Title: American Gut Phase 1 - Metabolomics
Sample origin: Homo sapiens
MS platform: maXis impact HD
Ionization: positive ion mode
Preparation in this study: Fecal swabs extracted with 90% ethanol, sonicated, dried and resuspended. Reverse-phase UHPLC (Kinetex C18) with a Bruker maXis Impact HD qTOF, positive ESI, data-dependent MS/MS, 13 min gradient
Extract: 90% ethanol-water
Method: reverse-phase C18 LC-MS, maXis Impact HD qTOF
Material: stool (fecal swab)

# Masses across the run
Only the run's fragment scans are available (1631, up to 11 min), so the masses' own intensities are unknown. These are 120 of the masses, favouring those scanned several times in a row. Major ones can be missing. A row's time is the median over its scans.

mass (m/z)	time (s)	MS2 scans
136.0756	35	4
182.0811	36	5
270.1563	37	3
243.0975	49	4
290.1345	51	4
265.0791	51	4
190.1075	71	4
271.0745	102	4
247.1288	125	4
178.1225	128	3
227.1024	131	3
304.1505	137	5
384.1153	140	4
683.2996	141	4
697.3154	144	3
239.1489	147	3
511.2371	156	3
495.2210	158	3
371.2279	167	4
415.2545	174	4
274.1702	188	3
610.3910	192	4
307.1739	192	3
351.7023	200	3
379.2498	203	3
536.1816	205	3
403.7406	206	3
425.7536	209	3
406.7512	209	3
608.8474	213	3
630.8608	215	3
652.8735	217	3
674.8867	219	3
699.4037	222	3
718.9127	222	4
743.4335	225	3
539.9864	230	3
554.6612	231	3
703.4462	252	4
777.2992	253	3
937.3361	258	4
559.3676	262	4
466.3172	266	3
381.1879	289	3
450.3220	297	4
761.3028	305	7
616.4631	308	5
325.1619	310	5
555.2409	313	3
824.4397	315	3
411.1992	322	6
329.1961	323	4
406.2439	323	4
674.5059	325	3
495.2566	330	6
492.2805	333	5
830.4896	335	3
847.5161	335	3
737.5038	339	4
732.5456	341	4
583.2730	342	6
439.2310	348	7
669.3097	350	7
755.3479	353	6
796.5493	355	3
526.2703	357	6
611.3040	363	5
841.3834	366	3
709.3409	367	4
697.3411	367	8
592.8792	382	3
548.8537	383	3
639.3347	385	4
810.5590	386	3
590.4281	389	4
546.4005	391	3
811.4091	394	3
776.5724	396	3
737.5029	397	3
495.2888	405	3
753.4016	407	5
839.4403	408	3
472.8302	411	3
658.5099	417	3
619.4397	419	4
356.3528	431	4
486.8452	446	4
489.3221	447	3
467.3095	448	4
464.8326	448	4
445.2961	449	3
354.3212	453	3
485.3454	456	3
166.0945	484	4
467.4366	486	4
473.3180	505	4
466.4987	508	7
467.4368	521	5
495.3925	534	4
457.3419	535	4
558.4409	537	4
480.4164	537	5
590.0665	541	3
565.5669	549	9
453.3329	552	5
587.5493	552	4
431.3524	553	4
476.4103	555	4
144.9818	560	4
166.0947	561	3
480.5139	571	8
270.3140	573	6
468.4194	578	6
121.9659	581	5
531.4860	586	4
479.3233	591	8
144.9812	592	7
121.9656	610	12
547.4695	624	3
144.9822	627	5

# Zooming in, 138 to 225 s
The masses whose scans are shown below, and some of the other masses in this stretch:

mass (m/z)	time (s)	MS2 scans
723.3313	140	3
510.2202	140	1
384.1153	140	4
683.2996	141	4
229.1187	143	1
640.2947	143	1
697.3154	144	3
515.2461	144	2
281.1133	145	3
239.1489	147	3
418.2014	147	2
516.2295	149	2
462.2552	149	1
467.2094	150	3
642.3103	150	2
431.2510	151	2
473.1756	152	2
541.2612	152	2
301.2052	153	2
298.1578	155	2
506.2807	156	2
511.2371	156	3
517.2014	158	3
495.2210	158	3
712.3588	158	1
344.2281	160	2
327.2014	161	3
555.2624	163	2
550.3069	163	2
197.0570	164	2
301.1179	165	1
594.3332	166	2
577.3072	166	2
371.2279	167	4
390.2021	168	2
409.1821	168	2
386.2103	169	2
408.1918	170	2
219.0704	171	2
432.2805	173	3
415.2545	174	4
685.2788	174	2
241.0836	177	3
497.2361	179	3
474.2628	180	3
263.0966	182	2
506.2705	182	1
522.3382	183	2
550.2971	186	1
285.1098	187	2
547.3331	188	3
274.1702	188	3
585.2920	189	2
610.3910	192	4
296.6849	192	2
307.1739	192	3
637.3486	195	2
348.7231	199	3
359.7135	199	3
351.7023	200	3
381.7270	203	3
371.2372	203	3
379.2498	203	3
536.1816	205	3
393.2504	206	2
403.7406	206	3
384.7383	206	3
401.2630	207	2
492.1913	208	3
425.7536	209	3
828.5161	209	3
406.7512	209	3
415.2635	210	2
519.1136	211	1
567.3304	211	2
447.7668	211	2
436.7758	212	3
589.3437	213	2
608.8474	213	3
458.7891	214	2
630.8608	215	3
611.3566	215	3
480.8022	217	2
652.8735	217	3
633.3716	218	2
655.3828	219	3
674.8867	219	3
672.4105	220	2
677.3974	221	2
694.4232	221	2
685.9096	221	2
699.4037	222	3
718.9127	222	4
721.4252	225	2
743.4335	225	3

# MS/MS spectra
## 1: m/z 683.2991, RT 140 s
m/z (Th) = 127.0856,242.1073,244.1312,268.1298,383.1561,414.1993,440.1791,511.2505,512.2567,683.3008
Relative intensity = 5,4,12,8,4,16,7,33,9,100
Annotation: No confident formula. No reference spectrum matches.

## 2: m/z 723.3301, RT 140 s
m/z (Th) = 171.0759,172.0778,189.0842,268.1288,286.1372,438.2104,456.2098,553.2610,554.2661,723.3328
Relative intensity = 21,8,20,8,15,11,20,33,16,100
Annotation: Fragments with one fitting formula: 171.0759 C7H11N2O3+. No confident formula. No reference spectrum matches.

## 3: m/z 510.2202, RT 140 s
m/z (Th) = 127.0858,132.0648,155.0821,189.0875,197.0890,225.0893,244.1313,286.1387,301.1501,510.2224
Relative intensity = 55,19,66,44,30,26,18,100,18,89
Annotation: Fragments with one fitting formula: 132.0648 C5H10NO3+. Formula candidates: C25H31F3N3O5+ 0.14. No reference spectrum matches.

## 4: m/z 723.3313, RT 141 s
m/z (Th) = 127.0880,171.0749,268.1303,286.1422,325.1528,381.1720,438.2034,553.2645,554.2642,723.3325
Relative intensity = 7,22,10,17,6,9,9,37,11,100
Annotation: Ion formula probably C31H47N8O12+. Confidence 0.61.
Peak assignments:
- 171.0749 = C5H9N5O2+•
- 554.2642 = C21H40N5O12+
- 723.3325 = precursor
Structure candidates for C31H46N8O12 [M+H]+, most likely first:
- O=C(O)CNC(=O)C1CC(O)CN1C(=O)C1CCCN1C(=O)CNC(=O)C1CC(O)CN1C(=O)C1CCCN1C(=O)CNC(=O)C1CC(O)CN1 (in silico) (11%)
- none of these (89%)

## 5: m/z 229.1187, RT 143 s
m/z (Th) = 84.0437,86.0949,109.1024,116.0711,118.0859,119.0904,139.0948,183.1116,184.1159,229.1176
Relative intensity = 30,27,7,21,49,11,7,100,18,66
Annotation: [M+H]+ of C10H16N2O4; a weak lead is Pyroglutamylvaline, CC(C)C(NC(=O)C1CCC(=O)N1)C(=O)O or something close to it. Confidence 0.70. Likely class: Carboxylic acids and derivatives. A better scan would help confirm this.
Peak assignments:
- 84.0437 = C4H6NO+
- 116.0711 = C5H10NO2+
- 118.0859 = C5H12NO2+
- 183.1116 = C9H15N2O2+
- 229.1176 = precursor
Structure candidates for C10H16N2O4 [M+H]+, most likely first:
- Pyroglutamylvaline, CC(C)C(NC(=O)C1CCC(=O)N1)C(=O)O (42%)
- none of these (58%)

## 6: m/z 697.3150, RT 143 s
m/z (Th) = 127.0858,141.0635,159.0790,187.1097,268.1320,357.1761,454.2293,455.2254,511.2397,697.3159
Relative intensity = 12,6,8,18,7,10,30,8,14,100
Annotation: Likely formula C29H44N8O12 ([M+H]+, ion C29H45N8O12+). A better scan would help confirm this. Confidence 0.75.
Peak assignments:
- 127.0858 = C6H11N2O+
- 159.0790 = C9H9N3+•
- 187.1097 = C11H13N3+•
- 268.1320 = C17H18NO2+
- 697.3159 = precursor

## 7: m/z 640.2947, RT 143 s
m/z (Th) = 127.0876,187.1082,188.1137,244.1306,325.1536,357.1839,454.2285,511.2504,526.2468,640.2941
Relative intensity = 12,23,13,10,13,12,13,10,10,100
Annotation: Precursor loses C5H7NO3 to 511.2504. No confident formula. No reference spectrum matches.

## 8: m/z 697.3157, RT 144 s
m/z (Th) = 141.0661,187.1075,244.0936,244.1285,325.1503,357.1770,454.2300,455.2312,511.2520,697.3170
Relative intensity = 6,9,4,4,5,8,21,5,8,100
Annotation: Likely formula C29H44N8O12 ([M+H]+, ion C29H45N8O12+). Confidence 0.79.
Peak assignments:
- 141.0661 = C6H9N2O2+
- 187.1075 = C8H15N2O3+
- 244.1285 = C10H18N3O4+
- 697.3170 = precursor

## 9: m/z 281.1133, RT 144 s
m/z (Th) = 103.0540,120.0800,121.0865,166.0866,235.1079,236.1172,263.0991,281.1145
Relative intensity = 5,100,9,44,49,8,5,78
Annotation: [M+H]+ of C13H16N2O5; probably Asp-Phe, NC(CC(=O)O)C(=O)NC(Cc1ccccc1)C(=O)O or a near isomer. Confidence 0.82.
Peak assignments:
- 103.0540 = C8H7+
- 120.0800 = C8H10N+
- 121.0865 = C5H13O3+
- 166.0866 = C9H12NO2+
- 235.1079 = C12H15N2O3+
- 281.1145 = precursor

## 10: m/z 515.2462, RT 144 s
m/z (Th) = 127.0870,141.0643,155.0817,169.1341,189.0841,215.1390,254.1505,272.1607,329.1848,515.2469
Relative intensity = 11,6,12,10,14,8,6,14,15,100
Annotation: Fragments with one fitting formula: 169.1341 C9H17N2O+, 127.0870 C6H11N2O+. No confident formula. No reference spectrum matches.

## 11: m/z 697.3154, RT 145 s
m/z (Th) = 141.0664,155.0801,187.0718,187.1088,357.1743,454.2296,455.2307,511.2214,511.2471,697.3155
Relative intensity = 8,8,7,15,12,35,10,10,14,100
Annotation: Likely formula C29H44N8O12 ([M+H]+, ion C29H45N8O12+). Confidence 0.78.
Peak assignments:
- 141.0664 = C6H9N2O2+
- 155.0801 = C5H9N5O+•
- 511.2214 = C19H35N4O12+
- 697.3155 = precursor

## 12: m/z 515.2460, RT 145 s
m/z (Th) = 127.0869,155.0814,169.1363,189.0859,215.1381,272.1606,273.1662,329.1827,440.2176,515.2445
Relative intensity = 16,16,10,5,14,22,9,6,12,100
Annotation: Ion formula probably C21H35N6O9+. Confidence 0.55.
Peak assignments:
- 127.0869 = C6H11N2O+
- 155.0814 = C7H11N2O2+
- 189.0859 = C7H13N2O4+
- 215.1381 = C10H19N2O3+
- 272.1606 = C12H22N3O4+
- 515.2445 = precursor

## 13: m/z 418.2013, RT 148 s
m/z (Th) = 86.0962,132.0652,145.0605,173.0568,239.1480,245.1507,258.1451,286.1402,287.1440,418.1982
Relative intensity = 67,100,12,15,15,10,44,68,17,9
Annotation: Fragments with one fitting formula: 145.0605 C5H9N2O3+, 132.0652 C5H10NO3+, 86.0962 C5H12N+. No confident formula. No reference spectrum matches.

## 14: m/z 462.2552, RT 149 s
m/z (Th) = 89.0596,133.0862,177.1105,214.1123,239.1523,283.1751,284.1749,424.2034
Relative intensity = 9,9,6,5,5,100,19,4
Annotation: Fragments with one fitting formula: 133.0862 C6H13O3+, 89.0596 C4H9O2+. No confident formula. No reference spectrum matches.

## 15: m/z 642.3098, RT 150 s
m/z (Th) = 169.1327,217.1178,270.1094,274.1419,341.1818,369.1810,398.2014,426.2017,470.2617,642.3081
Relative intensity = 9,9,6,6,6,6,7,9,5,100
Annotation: Likely formula C27H43N7O11 ([M+H]+, ion C27H44N7O11+). Confidence 0.75.
Peak assignments:
- 169.1327 = C9H17N2O+
- 369.1810 = C21H25N2O4+
- 642.3081 = precursor

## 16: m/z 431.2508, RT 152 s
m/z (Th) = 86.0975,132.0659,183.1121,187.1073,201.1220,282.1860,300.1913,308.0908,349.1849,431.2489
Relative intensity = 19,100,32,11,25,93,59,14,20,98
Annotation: Likely formula C19H34N4O7 ([M+H]+, ion C19H35N4O7+). Confidence 0.77.
Peak assignments:
- 132.0659 = C5H10NO3+
- 183.1121 = C9H15N2O2+
- 187.1073 = C8H15N2O3+
- 201.1220 = C9H17N2O3+
- 300.1913 = C14H26N3O4+
- 349.1849 = C17H25N4O4+
- 431.2489 = precursor

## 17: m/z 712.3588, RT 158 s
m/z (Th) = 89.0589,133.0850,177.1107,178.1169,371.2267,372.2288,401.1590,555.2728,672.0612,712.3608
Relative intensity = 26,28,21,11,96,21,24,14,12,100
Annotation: Fragments with one fitting formula: 89.0589 C4H9O2+. No confident formula. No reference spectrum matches.

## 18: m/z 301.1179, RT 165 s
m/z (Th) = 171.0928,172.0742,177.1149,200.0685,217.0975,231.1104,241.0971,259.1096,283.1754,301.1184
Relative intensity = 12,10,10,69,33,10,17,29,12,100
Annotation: Ion formula probably C16H17N2O4+.

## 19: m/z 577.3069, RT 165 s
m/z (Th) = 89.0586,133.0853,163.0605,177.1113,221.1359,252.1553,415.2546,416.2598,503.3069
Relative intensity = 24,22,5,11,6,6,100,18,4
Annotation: Likely formula C24H48O15 ([M+H]+, ion C24H49O15+). Confidence 0.84.
Peak assignments:
- 89.0586 = C4H9O2+
- 133.0853 = C6H13O3+
- 163.0605 = C6H11O5+
- 415.2546 = C18H39O10+
- 503.3069 = C22H47O12+
Structure candidates for C24H48O15 [M+H]+, most likely first:
- OCCOCCOCCOCCOCCOCCOCCOCCOCCOC1OC(CO)C(O)C(O)C1O (in silico) (19%)
- none of these (81%)

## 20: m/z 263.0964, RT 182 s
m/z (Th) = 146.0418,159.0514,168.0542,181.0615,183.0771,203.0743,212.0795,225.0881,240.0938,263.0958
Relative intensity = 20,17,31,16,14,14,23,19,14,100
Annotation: Precursor loses C2H4O2 to 203.0743. No confident formula. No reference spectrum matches.

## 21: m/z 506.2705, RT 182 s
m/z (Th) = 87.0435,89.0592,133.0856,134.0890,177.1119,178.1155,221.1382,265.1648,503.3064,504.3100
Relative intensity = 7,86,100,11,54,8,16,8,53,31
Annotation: Fragments with one fitting formula: 89.0592 C4H9O2+, 87.0435 C4H7O2+. No confident formula. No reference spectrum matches.

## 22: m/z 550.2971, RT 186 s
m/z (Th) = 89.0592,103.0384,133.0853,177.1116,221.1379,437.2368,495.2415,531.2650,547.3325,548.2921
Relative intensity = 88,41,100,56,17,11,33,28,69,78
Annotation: Fragments with one fitting formula: 103.0384 C4H7O3+, 89.0592 C4H9O2+. No confident formula. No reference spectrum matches.

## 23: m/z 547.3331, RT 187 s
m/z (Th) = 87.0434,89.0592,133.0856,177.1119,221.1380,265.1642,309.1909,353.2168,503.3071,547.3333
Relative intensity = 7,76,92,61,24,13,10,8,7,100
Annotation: Composition C24H51O13+; not identified further. Confidence 0.99.
Peak assignments:
- 87.0434 = C4H7O2+
- 89.0592 = C4H9O2+
- 133.0856 = C6H13O3+
- 221.1380 = C10H21O5+
- 265.1642 = C12H25O6+
- 309.1909 = C14H29O7+
- 353.2168 = C16H33O8+
- 503.3071 = C22H47O12+
- 547.3333 = precursor

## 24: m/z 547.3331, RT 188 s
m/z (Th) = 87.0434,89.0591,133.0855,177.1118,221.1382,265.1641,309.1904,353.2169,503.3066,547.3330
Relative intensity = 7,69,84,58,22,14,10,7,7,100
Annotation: Composition C24H51O13+; not identified further. Confidence 0.99. Likely class: Organooxygen compounds.
Peak assignments:
- 87.0434 = C4H7O2+
- 89.0591 = C4H9O2+
- 133.0855 = C6H13O3+
- 221.1382 = C10H21O5+
- 265.1641 = C12H25O6+
- 309.1904 = C14H29O7+
- 353.2169 = C16H33O8+
- 503.3066 = C22H47O12+
- 547.3330 = precursor

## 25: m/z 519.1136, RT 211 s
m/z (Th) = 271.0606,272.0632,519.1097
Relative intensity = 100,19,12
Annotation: [M+H]+ of C24H22O13; a weak lead is O=C(O)CC(=O)OCC1OC(Oc2cc(O)c3c(=O)cc(-c4ccc(O)cc4)oc3c2)C(O)C(O)C1O or something close to it. Confidence 0.64.
Peak assignments:
- 271.0606 = C15H11O5+
- 519.1097 = precursor
Structure candidates, most likely first:
- O=C(O)CC(=O)OCC1OC(Oc2cc(O)c3c(=O)cc(-c4ccc(O)cc4)oc3c2)C(O)C(O)C1O as [M+H]+ (6%)
- Pelargonidin 3-O-(6-O-malonyl-glucoside), O=C(O)CC(=O)OCC1OC(Oc2cc3c(O)cc(O)cc3[o+]c2-c2ccc(O)cc2)C(O)C(O)C1O as [M]+ (6%)
- none of these (88%)

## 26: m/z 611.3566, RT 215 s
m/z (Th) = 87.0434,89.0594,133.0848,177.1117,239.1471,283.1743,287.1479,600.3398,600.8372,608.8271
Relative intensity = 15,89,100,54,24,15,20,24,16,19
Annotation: Fragments with one fitting formula: 89.0594 C4H9O2+, 87.0434 C4H7O2+. No confident formula. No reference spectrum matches.

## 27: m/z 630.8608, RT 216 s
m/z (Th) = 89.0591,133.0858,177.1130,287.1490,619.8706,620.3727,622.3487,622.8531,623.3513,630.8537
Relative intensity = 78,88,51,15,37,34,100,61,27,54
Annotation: Fragments with one fitting formula: 133.0858 C6H13O3+, 89.0591 C4H9O2+. No confident formula. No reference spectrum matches.

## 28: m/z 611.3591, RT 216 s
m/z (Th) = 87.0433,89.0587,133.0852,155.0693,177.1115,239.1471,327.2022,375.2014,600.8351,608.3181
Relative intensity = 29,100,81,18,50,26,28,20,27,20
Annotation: Fragments with one fitting formula: 89.0587 C4H9O2+, 87.0433 C4H7O2+. No confident formula. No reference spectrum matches.

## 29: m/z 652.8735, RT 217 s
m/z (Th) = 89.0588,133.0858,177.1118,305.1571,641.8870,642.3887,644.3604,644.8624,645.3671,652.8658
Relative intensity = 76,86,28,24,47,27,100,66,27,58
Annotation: Fragments with one fitting formula: 89.0588 C4H9O2+. No confident formula. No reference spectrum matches.

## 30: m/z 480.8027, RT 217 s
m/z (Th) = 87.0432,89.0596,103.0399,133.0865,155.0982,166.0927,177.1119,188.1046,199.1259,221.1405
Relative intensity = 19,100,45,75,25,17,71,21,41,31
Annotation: Fragments with one fitting formula: 133.0865 C6H13O3+, 89.0596 C4H9O2+, 87.0432 C4H7O2+. No confident formula. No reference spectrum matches.

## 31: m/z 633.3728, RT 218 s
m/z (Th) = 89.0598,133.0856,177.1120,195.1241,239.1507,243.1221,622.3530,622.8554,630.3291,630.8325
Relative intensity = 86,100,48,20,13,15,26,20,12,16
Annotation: Ion formula probably C28H57O15+. A better scan would help confirm this. Confidence 0.52.
Peak assignments:
- 89.0598 = C4H9O2+
- 133.0856 = C6H13O3+
- 243.1221 = C12H19O5+
Structure candidates for C28H56O15 [M+H]+, most likely first:
- COC(=O)CCOCCOCCOCCOCCOCCOCCOCCOCCOCCOCCOCCOCCO (29%)
- none of these (71%)

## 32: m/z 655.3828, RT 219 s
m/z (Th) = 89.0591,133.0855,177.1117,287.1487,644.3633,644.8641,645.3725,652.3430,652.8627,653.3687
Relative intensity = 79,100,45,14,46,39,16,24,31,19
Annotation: Fragments with one fitting formula: 89.0591 C4H9O2+. No confident formula. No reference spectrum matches.

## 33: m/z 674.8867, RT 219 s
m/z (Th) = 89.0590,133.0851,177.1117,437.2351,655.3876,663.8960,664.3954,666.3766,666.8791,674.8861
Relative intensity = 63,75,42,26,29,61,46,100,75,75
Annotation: Fragments with one fitting formula: 89.0590 C4H9O2+. No confident formula. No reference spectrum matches.

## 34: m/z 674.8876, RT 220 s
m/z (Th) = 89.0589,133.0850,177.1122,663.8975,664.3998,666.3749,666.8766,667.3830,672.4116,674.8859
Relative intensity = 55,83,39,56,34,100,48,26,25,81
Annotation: Fragments with one fitting formula: 89.0589 C4H9O2+. No confident formula. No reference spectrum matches.

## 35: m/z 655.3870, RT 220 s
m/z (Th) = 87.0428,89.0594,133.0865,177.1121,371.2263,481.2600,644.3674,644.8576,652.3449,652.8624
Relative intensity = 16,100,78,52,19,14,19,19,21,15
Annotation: Fragments with one fitting formula: 133.0865 C6H13O3+, 89.0594 C4H9O2+. No confident formula. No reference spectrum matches.

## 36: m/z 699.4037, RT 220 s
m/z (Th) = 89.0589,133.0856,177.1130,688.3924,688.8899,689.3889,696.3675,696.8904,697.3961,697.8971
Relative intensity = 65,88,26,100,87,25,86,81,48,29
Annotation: Fragments with one fitting formula: 89.0589 C4H9O2+. No confident formula. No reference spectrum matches.

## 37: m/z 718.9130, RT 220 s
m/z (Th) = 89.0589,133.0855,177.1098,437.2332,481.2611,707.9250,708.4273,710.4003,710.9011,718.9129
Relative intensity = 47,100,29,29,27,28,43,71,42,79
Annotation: Fragments with one fitting formula: 89.0589 C4H9O2+. No confident formula. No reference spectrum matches.

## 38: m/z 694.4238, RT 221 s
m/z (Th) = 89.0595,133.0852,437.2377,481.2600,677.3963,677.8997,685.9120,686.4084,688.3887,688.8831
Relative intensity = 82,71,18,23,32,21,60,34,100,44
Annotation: Precursor loses NH3 to 677.3963. Fragments with one fitting formula: 89.0595 C4H9O2+. No confident formula. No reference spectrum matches.

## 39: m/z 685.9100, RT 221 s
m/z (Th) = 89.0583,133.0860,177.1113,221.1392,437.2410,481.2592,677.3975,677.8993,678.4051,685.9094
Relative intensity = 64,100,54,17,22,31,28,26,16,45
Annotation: Fragments with one fitting formula: 133.0860 C6H13O3+. No confident formula. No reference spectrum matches.

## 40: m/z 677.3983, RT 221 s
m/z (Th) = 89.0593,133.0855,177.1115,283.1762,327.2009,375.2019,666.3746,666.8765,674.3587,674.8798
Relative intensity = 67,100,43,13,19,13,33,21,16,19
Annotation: Fragments with one fitting formula: 89.0593 C4H9O2+. No confident formula. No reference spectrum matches.

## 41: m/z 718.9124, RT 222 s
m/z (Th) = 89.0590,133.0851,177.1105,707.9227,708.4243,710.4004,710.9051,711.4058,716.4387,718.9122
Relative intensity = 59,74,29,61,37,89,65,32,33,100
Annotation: Fragments with one fitting formula: 89.0590 C4H9O2+. No confident formula. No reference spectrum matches.

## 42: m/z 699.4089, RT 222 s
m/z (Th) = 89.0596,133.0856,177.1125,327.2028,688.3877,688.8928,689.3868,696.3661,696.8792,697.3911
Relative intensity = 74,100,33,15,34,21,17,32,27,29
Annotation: Fragments with one fitting formula: 89.0596 C4H9O2+. No confident formula. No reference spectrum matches.

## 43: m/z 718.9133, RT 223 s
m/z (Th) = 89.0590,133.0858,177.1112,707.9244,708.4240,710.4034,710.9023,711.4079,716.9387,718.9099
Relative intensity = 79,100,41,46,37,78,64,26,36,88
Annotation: Fragments with one fitting formula: 89.0590 C4H9O2+. No confident formula. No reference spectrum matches.

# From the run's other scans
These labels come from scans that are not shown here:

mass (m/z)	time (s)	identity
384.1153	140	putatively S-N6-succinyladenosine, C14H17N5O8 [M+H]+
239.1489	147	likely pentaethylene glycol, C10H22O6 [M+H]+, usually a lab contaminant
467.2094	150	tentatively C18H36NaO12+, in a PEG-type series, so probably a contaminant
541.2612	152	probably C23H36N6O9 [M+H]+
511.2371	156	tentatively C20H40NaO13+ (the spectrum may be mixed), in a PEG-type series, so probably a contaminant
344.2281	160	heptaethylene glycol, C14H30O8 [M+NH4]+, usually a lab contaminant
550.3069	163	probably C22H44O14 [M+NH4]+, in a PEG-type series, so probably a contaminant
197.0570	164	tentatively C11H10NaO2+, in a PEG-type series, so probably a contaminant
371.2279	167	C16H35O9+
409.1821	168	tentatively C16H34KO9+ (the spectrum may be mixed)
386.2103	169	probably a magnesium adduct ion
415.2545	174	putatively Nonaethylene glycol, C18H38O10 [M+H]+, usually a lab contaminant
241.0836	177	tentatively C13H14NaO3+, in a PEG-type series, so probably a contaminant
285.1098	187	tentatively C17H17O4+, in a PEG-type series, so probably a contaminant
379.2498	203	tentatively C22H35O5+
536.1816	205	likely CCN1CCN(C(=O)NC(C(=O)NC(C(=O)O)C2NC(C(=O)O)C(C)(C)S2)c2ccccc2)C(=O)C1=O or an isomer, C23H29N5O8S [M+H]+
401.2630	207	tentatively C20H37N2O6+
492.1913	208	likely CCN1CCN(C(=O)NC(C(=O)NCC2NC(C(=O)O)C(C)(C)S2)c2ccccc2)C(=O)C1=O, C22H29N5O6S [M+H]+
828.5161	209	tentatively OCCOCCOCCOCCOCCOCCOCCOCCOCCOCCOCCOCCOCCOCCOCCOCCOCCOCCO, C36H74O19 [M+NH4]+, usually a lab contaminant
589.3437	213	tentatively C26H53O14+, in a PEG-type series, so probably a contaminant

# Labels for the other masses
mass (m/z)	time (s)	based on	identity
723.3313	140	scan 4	tentatively C31H47N8O12+
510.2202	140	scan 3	unlabelled
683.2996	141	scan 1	unlabelled
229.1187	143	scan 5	tentatively Pyroglutamylvaline or an isomer, C10H16N2O4 [M+H]+
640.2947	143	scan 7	unlabelled
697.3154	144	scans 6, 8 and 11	probably C29H44N8O12 [M+H]+
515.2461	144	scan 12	tentatively C21H35N6O9+
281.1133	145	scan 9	likely Asp-Phe or an isomer, C13H16N2O5 [M+H]+
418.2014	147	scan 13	unlabelled
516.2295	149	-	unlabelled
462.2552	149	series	likely an ethoxylated polymer, one of a series with steps of C2H4O
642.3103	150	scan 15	probably C27H43N7O11 [M+H]+
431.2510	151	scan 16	probably C19H34N4O7 [M+H]+
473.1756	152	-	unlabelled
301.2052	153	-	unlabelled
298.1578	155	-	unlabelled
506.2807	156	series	likely an ethoxylated polymer, one of a series with steps of C2H4O
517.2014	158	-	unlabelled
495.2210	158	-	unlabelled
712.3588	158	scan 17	unlabelled
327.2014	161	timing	probably [M+H]+ of the molecule that gives 344.2281 (heptaethylene glycol), usually a lab contaminant
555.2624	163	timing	probably [M+Na]+ of the molecule that gives 550.3069 (C22H44O14), in a PEG-type series, so probably a contaminant
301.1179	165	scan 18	tentatively C16H17N2O4+
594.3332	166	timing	probably [M+NH4]+ of the molecule that gives 577.3072 (C24H48O15)
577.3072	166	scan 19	probably C24H48O15 [M+H]+
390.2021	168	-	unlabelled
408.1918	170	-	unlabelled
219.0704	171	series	likely an ethoxylated polymer, one of a series with steps of C2H4O
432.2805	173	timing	probably [M+NH4]+ of the molecule that gives 415.2545 (putatively Nonaethylene glycol), usually a lab contaminant
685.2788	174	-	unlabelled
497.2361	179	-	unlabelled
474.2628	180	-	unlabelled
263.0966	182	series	likely an ethoxylated polymer, one of a series with steps of C2H4O
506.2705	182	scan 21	unlabelled
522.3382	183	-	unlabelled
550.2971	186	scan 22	unlabelled
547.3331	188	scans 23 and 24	C24H51O13+
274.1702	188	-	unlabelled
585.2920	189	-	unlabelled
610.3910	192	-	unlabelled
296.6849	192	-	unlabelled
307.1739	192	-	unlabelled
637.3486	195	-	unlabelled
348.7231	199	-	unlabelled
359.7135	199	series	likely an ethoxylated polymer, one of a series with steps of C2H4O
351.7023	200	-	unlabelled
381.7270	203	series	likely an ethoxylated polymer, one of a series with steps of C2H4O
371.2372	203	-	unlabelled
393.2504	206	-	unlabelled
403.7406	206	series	likely an ethoxylated polymer, one of a series with steps of C2H4O
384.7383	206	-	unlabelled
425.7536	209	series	likely an ethoxylated polymer, one of a series with steps of C2H4O
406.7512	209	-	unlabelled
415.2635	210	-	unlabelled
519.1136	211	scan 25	tentatively O=C(O)CC(=O)OCC1OC(Oc2cc(O)c3c(=O)cc(-c4ccc(O)cc4)oc3c2)C(O)C(O)C1O or an isomer, C24H22O13 [M+H]+
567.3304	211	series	likely an ethoxylated polymer, one of a series with steps of C2H4O
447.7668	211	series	likely an ethoxylated polymer, one of a series with steps of C2H4O
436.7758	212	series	likely an ethoxylated polymer, one of a series with steps of C2H4O
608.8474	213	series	likely an ethoxylated polymer, one of a series with steps of C2H4O
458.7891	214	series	likely an ethoxylated polymer, one of a series with steps of C2H4O
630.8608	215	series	likely an ethoxylated polymer, one of a series with steps of C2H4O
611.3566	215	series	likely an ethoxylated polymer, one of a series with steps of C2H4O
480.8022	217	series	likely an ethoxylated polymer, one of a series with steps of C2H4O
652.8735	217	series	likely an ethoxylated polymer, one of a series with steps of C2H4O
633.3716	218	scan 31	tentatively C28H57O15+, in a PEG-type series, so probably a contaminant
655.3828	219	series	likely an ethoxylated polymer, one of a series with steps of C2H4O
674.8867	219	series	likely an ethoxylated polymer, one of a series with steps of C2H4O
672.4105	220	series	likely an ethoxylated polymer, one of a series with steps of C2H4O
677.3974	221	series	likely an ethoxylated polymer, one of a series with steps of C2H4O
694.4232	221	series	likely an ethoxylated polymer, one of a series with steps of C2H4O
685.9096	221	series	likely an ethoxylated polymer, one of a series with steps of C2H4O
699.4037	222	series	likely an ethoxylated polymer, one of a series with steps of C2H4O
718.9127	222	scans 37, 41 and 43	unlabelled
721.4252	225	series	likely an ethoxylated polymer, one of a series with steps of C2H4O
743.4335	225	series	likely an ethoxylated polymer, one of a series with steps of C2H4O

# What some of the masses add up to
- At 160 s, 2 masses probably come from one molecule, heptaethylene glycol (C14H30O8), usually a lab contaminant: 344.2281 [M+NH4]+ and 327.2014 [M+H]+.
- At 163 s, 2 masses probably come from one molecule, C22H44O14, in a PEG-type series, so probably a contaminant: 550.3069 [M+NH4]+ and 555.2624 [M+Na]+.
- At 166 s, 2 masses probably come from one molecule, C24H48O15: 577.3072 [M+H]+ and 594.3332 [M+NH4]+.
- At 174 s, 2 masses probably come from one molecule, putatively Nonaethylene glycol (C18H38O10), usually a lab contaminant: 415.2545 [M+H]+ and 432.2805 [M+NH4]+.